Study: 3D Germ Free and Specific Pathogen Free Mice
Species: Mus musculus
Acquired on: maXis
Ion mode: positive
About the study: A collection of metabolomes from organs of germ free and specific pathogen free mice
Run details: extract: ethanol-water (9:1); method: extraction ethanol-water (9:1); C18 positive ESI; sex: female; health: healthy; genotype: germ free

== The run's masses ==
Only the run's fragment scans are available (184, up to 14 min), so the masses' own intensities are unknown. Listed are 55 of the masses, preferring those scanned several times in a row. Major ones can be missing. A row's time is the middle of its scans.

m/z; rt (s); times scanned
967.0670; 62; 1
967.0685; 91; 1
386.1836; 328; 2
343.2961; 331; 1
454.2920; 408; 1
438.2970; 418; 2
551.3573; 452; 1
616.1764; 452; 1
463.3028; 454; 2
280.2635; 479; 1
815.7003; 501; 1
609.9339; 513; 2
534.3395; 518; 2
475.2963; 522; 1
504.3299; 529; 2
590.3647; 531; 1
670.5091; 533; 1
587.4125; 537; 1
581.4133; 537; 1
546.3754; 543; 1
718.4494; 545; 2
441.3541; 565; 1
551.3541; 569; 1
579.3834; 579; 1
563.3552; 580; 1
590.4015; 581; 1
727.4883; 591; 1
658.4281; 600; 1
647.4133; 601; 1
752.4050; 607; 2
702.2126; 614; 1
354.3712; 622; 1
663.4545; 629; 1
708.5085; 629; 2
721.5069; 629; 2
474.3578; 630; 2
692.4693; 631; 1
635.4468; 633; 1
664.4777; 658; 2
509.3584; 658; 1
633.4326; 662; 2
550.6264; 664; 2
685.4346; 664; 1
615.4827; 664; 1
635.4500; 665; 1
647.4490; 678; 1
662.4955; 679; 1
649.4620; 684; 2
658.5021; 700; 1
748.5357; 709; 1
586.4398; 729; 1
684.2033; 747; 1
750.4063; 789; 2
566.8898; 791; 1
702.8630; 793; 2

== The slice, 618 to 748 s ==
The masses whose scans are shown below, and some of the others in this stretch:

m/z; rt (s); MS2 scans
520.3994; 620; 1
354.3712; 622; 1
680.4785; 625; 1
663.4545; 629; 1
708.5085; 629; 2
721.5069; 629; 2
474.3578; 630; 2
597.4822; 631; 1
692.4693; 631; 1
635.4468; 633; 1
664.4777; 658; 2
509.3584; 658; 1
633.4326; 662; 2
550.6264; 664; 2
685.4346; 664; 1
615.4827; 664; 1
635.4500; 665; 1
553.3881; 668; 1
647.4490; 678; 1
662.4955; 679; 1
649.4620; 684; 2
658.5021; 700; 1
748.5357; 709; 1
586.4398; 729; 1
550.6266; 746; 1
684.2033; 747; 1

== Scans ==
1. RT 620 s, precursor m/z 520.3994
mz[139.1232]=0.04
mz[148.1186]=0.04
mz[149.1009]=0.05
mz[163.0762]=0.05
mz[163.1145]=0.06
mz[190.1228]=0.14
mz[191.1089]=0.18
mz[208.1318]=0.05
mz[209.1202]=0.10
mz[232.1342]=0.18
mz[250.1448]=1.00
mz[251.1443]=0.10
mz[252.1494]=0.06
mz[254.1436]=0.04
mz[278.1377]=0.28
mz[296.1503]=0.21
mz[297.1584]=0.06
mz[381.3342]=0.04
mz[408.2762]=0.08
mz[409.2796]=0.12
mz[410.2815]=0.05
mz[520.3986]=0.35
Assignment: Formula candidates: C31H54NO5+ 0.73. Assuming C31H54NO5+: fragments: 408.2762 C23H38NO5+, 381.3342 C24H45O3+, 296.1503 C15H22NO5+, 278.1377 C15H20NO4+, 251.1443 C18H19O+, 250.1448 C14H20NO3+, 232.1342 C14H18NO2+, 190.1228 C12H16NO+, 163.0762 C10H11O2+. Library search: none.

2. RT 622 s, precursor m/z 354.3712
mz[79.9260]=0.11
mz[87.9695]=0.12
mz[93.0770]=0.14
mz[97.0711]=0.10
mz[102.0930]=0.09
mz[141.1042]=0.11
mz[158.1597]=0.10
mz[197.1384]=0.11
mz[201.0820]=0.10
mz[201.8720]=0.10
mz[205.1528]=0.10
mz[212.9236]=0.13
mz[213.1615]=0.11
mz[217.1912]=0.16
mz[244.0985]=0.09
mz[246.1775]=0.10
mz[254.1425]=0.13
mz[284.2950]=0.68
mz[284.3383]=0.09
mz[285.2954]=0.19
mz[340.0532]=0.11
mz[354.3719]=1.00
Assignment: Composition C23H48NO+; not identified further. A better scan would help confirm this. Some main peaks are unassigned, so the spectrum may be mixed.

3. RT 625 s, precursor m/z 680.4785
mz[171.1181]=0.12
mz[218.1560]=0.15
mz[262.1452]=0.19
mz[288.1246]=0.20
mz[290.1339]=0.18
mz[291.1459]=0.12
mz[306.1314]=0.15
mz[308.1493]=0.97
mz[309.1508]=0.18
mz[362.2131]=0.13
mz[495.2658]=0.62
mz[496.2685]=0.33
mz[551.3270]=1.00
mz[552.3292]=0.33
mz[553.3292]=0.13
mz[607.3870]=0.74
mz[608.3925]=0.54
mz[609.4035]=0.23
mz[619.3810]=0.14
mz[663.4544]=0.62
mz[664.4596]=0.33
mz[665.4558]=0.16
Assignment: Best ion formula, uncertain: C42H67NO4P+. A better scan would help confirm this.

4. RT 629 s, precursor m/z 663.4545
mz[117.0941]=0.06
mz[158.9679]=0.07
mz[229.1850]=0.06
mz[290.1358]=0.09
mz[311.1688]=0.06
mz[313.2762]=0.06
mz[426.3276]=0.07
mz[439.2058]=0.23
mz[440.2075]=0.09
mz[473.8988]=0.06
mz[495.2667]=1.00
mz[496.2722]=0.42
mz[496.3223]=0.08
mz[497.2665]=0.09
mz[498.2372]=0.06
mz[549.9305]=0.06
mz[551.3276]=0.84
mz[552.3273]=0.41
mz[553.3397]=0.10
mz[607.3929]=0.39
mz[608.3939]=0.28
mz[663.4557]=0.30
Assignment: Likely Tris(2,4-di-tert-butylphenyl)phosphate, CC(C)(C)c1ccc(OP(=O)(Oc2ccc(C(C)(C)C)cc2C(C)(C)C)Oc2ccc(C(C)(C)C)cc2C(C)(C)C)c(C(C)(C)C)c1 (C42H63O4P, [M+H]+). Estimated probability 0.80. Likely class: Organic phosphoric acids and derivatives.
Chance of each structure for C42H63O4P [M+H]+: Tris(2,4-di-tert-butylphenyl)phosphate, CC(C)(C)c1ccc(OP(=O)(Oc2ccc(C(C)(C)C)cc2C(C)(C)C)Oc2ccc(C(C)(C)C)cc2C(C)(C)C)c(C(C)(C)C)c1 (80%); something else (20%)
Assigned peaks: 663.4557: C42H64O4P+ precursor; 607.3929: C38H56O4P+ loss of C4H8; 551.3276: C34H48O4P+; 495.2667: C30H40O4P+; 439.2058: C26H32O4P+

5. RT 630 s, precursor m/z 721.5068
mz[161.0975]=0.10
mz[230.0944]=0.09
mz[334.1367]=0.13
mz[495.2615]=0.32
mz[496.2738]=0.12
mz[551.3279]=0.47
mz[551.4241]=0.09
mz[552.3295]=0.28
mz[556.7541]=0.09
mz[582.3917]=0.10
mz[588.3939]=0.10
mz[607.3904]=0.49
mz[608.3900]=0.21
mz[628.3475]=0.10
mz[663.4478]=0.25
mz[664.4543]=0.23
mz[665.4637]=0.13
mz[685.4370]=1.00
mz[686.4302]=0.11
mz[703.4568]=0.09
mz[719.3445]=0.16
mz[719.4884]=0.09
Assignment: Best ion formula, uncertain: C44H70N2O4P+. This ion alone may not settle the call.

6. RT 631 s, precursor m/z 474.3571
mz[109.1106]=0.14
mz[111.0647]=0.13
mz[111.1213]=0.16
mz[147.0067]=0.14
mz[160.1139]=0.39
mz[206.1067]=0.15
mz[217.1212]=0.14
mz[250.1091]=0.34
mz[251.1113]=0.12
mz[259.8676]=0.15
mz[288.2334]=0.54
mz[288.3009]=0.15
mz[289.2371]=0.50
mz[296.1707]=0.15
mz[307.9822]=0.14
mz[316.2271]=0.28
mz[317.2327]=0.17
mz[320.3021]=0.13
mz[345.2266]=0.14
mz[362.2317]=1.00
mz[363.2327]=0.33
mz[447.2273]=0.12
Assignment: Composition C29H48NO4+; not identified further.

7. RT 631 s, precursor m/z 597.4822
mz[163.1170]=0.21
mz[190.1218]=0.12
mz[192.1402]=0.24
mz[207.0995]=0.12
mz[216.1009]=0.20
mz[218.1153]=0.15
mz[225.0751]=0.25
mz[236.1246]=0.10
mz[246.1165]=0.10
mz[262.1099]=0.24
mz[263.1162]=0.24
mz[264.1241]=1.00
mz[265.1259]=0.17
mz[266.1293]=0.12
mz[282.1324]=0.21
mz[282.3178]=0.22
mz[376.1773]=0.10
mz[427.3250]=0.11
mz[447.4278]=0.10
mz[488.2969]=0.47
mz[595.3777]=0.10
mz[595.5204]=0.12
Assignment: No formula scored well. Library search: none.

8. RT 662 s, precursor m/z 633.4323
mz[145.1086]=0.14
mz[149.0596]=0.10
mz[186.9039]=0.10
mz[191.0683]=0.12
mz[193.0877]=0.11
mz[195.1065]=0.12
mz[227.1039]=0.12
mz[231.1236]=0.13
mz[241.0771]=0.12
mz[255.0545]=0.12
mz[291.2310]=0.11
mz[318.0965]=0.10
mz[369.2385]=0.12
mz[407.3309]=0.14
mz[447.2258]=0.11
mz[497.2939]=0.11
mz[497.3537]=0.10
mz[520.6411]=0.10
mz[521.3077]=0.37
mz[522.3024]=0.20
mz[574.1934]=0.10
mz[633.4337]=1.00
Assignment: No formula scored well. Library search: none.

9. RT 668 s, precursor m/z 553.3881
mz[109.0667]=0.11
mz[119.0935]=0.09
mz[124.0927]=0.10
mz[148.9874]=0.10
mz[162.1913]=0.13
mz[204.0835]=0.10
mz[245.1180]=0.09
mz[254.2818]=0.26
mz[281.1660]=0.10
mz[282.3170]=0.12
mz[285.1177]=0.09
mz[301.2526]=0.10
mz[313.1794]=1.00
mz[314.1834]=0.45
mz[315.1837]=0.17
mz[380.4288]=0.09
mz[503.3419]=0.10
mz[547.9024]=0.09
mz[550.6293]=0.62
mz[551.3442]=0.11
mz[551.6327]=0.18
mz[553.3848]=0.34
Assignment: Best ion formula, uncertain: C33H54NaO5+. A better scan would help confirm this.

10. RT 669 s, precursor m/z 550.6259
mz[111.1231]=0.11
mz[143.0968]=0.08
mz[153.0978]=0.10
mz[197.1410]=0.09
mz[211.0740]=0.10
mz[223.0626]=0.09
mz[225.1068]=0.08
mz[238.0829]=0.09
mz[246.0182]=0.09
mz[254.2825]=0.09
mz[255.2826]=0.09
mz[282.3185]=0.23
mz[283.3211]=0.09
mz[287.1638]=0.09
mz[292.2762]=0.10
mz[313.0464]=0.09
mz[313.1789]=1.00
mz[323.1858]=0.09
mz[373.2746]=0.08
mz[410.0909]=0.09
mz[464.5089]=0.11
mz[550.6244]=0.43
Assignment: Best ion formula, uncertain: C38H80N+. A better scan would help confirm this. Some main peaks are unassigned, so the spectrum may be mixed.

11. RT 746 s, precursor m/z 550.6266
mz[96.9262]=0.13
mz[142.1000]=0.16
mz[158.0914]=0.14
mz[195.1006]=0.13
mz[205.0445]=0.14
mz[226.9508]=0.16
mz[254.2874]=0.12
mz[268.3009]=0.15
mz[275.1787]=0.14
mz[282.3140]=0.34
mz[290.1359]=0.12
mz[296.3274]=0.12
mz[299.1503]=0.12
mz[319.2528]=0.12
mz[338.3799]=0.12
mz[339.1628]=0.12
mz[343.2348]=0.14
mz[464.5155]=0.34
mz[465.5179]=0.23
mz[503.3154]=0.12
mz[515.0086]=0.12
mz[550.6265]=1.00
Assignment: Best ion formula, uncertain: C38H80N+. Some main peaks are unassigned, so the spectrum may be mixed.

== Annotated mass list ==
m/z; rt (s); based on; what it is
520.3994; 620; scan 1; no label
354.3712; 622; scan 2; probably C23H48NO+ (the spectrum may be mixed)
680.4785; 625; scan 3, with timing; probably [M+NH4]+ of the molecule that gives 663.4545 (likely Tris(2,4-di-tert-butylphenyl)phosphate), usually a lab contaminant
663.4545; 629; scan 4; likely Tris(2,4-di-tert-butylphenyl)phosphate, C42H63O4P [M+H]+, usually a lab contaminant
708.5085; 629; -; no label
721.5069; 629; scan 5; tentatively C44H70N2O4P+
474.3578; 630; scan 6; probably C29H48NO4+
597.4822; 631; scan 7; no label
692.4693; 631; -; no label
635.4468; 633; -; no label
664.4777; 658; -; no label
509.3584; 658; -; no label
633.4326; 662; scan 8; no label
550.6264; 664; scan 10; tentatively C38H80N+ (the spectrum may be mixed)
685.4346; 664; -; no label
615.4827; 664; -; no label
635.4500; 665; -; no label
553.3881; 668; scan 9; tentatively C33H54NaO5+
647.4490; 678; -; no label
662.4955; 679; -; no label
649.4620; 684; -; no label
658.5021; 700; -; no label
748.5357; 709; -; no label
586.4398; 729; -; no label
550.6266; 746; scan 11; tentatively C38H80N+ (the spectrum may be mixed)
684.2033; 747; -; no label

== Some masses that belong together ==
- At 629 s, 2 masses probably come from one molecule, likely Tris(2,4-di-tert-butylphenyl)phosphate (C42H63O4P), usually a lab contaminant: 663.4545 [M+H]+ and 680.4785 [M+NH4]+.